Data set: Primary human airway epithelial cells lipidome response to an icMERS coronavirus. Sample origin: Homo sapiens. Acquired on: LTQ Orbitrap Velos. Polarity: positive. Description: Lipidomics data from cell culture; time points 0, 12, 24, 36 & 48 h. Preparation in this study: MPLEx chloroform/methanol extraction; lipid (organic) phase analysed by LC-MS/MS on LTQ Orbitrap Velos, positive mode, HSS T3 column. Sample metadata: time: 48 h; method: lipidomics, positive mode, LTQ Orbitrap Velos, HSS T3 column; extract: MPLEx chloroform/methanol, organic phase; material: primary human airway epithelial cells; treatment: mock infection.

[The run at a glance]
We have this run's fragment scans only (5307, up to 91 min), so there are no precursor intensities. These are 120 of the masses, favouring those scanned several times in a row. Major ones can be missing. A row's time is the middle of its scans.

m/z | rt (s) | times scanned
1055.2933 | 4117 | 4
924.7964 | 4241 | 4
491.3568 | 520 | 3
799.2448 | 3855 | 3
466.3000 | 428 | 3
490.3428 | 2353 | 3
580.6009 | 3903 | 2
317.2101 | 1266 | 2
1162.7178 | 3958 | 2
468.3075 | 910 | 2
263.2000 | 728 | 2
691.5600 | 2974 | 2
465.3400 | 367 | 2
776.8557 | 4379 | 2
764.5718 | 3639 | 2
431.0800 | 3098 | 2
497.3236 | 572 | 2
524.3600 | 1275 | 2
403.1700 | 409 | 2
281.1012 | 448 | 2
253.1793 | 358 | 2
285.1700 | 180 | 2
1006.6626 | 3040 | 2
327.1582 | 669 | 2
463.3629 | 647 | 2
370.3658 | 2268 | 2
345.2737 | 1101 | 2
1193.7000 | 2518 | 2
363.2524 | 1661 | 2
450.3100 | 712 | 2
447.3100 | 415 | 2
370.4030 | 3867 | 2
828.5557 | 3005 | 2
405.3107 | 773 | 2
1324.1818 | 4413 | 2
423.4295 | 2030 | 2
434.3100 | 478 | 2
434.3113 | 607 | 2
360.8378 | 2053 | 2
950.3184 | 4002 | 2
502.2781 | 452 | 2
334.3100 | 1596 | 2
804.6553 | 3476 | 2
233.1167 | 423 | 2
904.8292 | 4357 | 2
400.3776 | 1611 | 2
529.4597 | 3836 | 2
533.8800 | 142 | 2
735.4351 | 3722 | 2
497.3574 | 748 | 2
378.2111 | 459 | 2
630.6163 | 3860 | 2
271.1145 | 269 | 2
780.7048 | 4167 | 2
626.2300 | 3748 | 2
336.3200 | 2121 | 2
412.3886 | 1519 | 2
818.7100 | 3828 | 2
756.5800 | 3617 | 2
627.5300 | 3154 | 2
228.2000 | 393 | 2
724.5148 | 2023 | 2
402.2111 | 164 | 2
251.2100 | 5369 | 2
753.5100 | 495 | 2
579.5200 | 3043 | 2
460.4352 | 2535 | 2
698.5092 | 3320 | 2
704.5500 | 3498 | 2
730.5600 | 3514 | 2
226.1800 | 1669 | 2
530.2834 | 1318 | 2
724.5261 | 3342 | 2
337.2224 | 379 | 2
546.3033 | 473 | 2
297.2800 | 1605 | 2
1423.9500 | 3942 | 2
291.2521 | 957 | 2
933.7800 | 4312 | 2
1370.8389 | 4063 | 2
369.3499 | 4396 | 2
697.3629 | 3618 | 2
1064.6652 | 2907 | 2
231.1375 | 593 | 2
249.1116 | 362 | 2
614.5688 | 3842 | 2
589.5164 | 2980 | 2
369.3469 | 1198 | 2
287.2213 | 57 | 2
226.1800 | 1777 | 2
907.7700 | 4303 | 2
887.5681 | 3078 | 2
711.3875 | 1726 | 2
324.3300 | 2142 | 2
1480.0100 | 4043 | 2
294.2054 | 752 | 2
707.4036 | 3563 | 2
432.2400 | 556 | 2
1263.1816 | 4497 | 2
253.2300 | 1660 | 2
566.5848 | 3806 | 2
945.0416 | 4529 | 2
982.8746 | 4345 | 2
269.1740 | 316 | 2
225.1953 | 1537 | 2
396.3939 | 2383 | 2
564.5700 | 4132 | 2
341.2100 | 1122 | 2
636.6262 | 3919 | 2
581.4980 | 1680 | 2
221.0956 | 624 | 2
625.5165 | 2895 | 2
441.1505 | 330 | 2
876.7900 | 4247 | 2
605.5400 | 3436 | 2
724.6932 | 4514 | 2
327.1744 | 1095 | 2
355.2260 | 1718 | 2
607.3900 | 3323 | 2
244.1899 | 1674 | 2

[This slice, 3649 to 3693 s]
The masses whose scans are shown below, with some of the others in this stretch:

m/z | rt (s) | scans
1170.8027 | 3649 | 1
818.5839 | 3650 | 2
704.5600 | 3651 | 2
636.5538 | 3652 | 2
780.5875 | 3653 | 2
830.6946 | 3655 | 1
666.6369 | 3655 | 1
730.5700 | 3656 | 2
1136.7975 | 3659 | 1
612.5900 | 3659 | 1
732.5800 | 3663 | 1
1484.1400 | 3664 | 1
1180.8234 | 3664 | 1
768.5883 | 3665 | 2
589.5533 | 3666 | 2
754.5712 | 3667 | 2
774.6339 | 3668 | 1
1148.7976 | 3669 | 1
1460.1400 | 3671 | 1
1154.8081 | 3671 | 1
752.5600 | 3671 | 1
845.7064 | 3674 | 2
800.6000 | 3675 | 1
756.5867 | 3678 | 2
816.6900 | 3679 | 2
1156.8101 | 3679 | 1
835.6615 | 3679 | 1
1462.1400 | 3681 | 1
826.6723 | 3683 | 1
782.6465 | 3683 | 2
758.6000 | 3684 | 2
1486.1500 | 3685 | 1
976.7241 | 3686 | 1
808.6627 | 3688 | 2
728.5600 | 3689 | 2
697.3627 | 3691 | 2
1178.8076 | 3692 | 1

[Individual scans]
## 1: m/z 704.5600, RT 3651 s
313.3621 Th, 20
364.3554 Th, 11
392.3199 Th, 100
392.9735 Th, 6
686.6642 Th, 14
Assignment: The ion is C39H79NO7P+. This scan alone may not settle the call. Some main peaks are unassigned, so the spectrum may be mixed.

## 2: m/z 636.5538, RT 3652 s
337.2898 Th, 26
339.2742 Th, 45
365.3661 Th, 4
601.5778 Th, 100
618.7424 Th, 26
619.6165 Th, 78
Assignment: Best ion formula, uncertain: C39H74NO5+. This scan alone may not settle the call. Some main peaks are unassigned, so the spectrum may be mixed.

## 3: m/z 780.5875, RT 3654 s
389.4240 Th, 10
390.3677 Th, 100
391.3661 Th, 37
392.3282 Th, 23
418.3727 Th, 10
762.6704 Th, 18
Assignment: Best ion formula, uncertain: C45H83NO7P+. This scan alone may not settle the call. Some main peaks are unassigned, so the spectrum may be mixed.

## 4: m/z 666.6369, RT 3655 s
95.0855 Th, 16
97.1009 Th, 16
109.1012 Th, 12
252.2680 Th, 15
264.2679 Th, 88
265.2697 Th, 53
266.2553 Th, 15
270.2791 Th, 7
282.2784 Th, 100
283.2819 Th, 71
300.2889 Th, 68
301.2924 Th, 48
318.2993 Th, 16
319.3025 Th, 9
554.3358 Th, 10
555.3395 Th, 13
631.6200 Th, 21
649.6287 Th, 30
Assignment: Probably Cer 42:1;O3, C42H83NO4, as [M+H]+. Confidence 0.89.
Peak assignments: 318.2993 C18H40NO3+; 300.2889 C18H38NO2+; 282.2784 C18H36NO+; 270.2791 C17H36NO+; 264.2679 C18H34N+; 252.2680 C17H34N+; 109.1012 C8H13+; 97.1009 C7H13+; 95.0855 C7H11+

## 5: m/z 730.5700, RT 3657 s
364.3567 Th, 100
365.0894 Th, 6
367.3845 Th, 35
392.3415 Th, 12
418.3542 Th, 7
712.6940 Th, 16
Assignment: The ion is C41H81NO7P+. Confidence 0.97. Likely class: Glycerophospholipids. This scan alone may not settle the call.
Peak assignments: 364.3567 C24H46NO+

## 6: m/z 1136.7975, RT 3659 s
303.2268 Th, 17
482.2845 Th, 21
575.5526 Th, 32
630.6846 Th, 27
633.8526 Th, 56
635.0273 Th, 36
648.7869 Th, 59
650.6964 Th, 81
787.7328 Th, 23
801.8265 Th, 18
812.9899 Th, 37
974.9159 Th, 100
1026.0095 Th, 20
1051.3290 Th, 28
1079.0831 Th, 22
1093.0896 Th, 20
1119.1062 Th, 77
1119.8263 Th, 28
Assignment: Best ion formula, uncertain: C60H114NO18+. Another ion of the same compound would help confirm this.

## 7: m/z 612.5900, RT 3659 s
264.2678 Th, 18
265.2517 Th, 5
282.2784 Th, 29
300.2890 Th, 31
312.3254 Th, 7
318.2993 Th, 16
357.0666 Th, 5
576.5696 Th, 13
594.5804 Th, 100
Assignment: Likely formula C38H77NO4 ([M+H]+, ion C38H78NO4+). Confidence 1.00.
Peak assignments: 594.5804 C38H76NO3+ (loss of H2O); 576.5696 C38H74NO2+ (loss of 2 H2O); 318.2993 C18H40NO3+; 312.3254 C20H42NO+; 300.2890 C18H38NO2+; 282.2784 C18H36NO+; 265.2517 C18H33O+; 264.2678 C18H34N+

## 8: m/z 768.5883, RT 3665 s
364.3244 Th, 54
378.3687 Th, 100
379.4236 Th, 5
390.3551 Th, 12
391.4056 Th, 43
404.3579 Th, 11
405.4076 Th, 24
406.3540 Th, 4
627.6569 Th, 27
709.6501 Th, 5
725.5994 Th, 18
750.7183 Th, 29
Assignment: Best ion formula, uncertain: C44H83NO7P+. This scan alone may not settle the call. Some main peaks are unassigned, so the spectrum may be mixed.

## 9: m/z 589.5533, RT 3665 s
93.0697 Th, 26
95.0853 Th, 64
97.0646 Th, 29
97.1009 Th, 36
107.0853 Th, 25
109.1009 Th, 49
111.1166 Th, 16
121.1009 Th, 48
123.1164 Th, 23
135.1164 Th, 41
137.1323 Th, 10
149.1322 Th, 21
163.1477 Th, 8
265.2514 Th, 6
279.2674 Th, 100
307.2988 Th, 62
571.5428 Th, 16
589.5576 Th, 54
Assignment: The ion is C39H73O3+. Confidence 0.99.
Peak assignments: 589.5576 C39H73O3+ precursor; 571.5428 C39H71O2+ (loss of H2O); 307.2988 C21H39O+; 279.2674 C19H35O+; 265.2514 C18H33O+; 163.1477 C12H19+; 149.1322 C11H17+; 137.1323 C10H17+; 135.1164 C10H15+; 123.1164 C9H15+; 121.1009 C9H13+; 111.1166 C8H15+; 109.1009 C8H13+; 107.0853 C8H11+; 97.1009 C7H13+; 97.0646 C6H9O+; 95.0853 C7H11+; 93.0697 C7H9+

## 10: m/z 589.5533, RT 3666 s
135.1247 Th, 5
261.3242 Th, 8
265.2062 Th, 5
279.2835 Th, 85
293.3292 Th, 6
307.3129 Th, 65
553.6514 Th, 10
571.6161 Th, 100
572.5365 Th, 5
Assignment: The ion is C39H73O3+. This scan alone may not settle the call. Some main peaks are unassigned, so the spectrum may be mixed.

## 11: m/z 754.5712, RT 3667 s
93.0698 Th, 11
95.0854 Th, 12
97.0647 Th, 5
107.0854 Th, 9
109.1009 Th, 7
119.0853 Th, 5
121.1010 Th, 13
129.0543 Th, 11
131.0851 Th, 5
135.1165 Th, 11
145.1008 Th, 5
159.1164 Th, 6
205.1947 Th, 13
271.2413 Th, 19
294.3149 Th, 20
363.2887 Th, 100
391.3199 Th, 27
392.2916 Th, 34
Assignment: The ion is C43H81NO7P+. Confidence 1.00. Likely class: Glycerophospholipids.
Peak assignments: 392.2916 C20H43NO4P+; 391.3199 C25H43O3+; 363.2887 C23H39O3+; 294.3149 C20H40N+; 271.2413 C20H31+; 205.1947 C15H25+; 159.1164 C12H15+; 145.1008 C11H13+; 135.1165 C10H15+; 131.0851 C10H11+; 129.0543 C6H9O3+; 121.1010 C9H13+; 119.0853 C9H11+; 109.1009 C8H13+; 107.0854 C8H11+; 97.0647 C6H9O+; 95.0854 C7H11+; 93.0698 C7H9+

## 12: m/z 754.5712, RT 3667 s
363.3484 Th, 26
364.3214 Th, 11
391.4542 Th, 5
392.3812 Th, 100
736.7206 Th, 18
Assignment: The ion is C43H81NO7P+. This scan alone may not settle the call. Some main peaks are unassigned, so the spectrum may be mixed.

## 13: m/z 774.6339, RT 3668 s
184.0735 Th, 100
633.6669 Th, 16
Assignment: [M+H]+ of PC O-36:1, C44H88NO7P (rule-based lipid annotation).
Peak assignments: 184.0735 C5H15NO4P+

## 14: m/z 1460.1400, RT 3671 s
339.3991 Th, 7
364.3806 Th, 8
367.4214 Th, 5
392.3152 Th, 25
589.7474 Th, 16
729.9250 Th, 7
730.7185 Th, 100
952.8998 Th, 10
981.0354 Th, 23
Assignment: The ion is C82H161N2O14P2+. Another ion of the same compound would help confirm this. Some main peaks are unassigned, so the spectrum may be mixed.

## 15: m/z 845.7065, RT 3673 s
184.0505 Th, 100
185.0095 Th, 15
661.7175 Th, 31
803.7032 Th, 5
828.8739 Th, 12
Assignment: Best ion formula, uncertain: C48H98N2O7P+. This scan alone may not settle the call.

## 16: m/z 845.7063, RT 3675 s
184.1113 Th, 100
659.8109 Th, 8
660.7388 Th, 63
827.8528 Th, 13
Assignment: Tentatively the lipid PC O-40:2 (C48H94NO7P, [M+NH4]+). Confidence 0.59.
Peak assignments: 660.7388 C46H94N+ (loss of C2H4NO7P); 184.1113 C13H14N+

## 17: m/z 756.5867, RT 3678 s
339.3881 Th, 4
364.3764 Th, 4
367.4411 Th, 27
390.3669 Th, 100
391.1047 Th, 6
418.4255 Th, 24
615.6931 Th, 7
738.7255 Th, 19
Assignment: The ion is C43H83NO7P+. This scan alone may not settle the call. Some main peaks are unassigned, so the spectrum may be mixed.

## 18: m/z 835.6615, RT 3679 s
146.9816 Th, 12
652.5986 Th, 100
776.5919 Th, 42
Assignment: Lipid SM 42:2;O2 (C47H93N2O6P, [M+Na]+); chains and positions are not fixed. Confidence 0.95.
Peak assignments: 776.5919 C44H84NNaO6P+ (loss of C3H9N); 146.9816 C2H5NaO4P+

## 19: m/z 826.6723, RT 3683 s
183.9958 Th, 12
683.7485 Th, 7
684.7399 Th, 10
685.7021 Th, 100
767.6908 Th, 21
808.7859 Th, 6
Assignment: Best ion formula, uncertain: C48H92NO9+. Another ion of the same compound would help confirm this. Some main peaks are unassigned, so the spectrum may be mixed.

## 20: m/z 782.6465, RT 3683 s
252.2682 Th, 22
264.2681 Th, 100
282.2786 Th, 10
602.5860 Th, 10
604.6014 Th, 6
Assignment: Level 3: HexCer 18:1;O2/22:1 | C46H87NO8 | [M+H]+.
Peak assignments: 604.6014 C40H78NO2+ (loss of C6H10O6); 602.5860 C40H76NO2+ (loss of C6H12O6); 282.2786 C18H36NO+; 264.2681 C18H34N+; 252.2682 C17H34N+

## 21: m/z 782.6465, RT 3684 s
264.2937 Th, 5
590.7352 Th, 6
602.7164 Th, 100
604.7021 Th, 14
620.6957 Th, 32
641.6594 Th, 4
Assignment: The ion is C46H88NO8+. This scan alone may not settle the call. Some main peaks are unassigned, so the spectrum may be mixed.

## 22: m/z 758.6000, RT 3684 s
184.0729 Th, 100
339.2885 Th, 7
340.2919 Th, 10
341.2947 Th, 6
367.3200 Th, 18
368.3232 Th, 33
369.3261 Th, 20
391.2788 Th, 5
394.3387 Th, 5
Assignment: Best ion formula, uncertain: C43H85NO7P+. This scan alone may not settle the call. Confidence 0.68.
Peak assignments: 367.3200 C23H43O3+; 339.2885 C21H39O3+; 184.0729 C5H15NO4P+

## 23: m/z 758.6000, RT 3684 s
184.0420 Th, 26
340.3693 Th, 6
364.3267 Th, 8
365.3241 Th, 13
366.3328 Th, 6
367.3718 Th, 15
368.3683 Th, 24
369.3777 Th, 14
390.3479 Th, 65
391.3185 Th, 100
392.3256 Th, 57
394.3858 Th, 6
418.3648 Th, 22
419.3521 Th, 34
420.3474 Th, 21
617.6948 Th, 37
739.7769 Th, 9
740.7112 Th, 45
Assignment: Best ion formula, uncertain: C43H85NO7P+. This scan alone may not settle the call.

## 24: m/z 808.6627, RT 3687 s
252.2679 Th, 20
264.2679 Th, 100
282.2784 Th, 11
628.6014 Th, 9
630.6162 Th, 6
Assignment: The fragments point to hexosylceramide: HexCer 18:1;O2/24:2, C48H89NO8, [M+H]+. Double-bond positions are not determined.
Peak assignments: 630.6162 C42H80NO2+ (loss of C6H10O6); 628.6014 C42H78NO2+ (loss of C6H12O6); 282.2784 C18H36NO+; 264.2679 C18H34N+; 252.2679 C17H34N+

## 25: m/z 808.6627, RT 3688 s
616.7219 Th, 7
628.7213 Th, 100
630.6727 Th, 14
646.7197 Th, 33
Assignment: The ion is C48H90NO8+. This scan alone may not settle the call. Some main peaks are unassigned, so the spectrum may be mixed.

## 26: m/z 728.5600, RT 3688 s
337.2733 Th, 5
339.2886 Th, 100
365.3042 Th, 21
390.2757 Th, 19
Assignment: Best ion formula, uncertain: C41H79NO7P+. Confidence 0.64.
Peak assignments: 390.2757 C20H41NO4P+; 365.3042 C23H41O3+; 339.2886 C21H39O3+; 337.2733 C21H37O3+

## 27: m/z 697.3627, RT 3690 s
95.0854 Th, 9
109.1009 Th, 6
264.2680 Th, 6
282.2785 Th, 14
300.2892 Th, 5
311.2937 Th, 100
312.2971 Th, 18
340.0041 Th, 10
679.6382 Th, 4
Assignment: Low-mass fragments fit 109.1009 C8H13+, 95.0854 C7H11+.

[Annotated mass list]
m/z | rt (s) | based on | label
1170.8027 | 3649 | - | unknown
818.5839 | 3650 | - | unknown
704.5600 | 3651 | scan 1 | probably C39H79NO7P+ (the spectrum may be mixed)
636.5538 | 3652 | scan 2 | tentatively C39H74NO5+ (the spectrum may be mixed)
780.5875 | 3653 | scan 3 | tentatively C45H83NO7P+ (the spectrum may be mixed)
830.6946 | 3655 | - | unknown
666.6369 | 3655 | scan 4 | likely Cer 42:1;O3, C42H83NO4 [M+H]+
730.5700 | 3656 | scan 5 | probably C41H81NO7P+
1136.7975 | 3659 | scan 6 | tentatively C60H114NO18+
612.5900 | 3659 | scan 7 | probably C38H77NO4 [M+H]+
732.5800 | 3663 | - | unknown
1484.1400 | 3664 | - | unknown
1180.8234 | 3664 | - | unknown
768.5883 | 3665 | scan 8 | tentatively C44H83NO7P+ (the spectrum may be mixed)
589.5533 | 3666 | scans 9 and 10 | C39H73O3+
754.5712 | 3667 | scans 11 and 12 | C43H81NO7P+
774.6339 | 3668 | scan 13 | PC O-36:1, C44H88NO7P [M+H]+
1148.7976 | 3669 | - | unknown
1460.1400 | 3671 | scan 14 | probably C82H161N2O14P2+ (the spectrum may be mixed)
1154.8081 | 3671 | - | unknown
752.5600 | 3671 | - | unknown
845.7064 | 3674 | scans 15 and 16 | tentatively PC O-40:2, C48H94NO7P [M+NH4]+
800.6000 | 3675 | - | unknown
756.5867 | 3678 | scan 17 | probably C43H83NO7P+ (the spectrum may be mixed)
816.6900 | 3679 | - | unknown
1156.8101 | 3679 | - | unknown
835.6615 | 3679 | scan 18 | SM 42:2;O2, C47H93N2O6P [M+Na]+
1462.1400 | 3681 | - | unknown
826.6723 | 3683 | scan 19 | tentatively C48H92NO9+ (the spectrum may be mixed)
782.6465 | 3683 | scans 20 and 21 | HexCer 18:1;O2/22:1, C46H87NO8 [M+H]+
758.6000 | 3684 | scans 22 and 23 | tentatively C43H85NO7P+
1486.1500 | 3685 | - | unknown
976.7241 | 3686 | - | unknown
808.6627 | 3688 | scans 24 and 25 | HexCer 18:1;O2/24:2, C48H89NO8 [M+H]+
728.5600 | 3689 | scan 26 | tentatively C41H79NO7P+
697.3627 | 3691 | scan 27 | unknown
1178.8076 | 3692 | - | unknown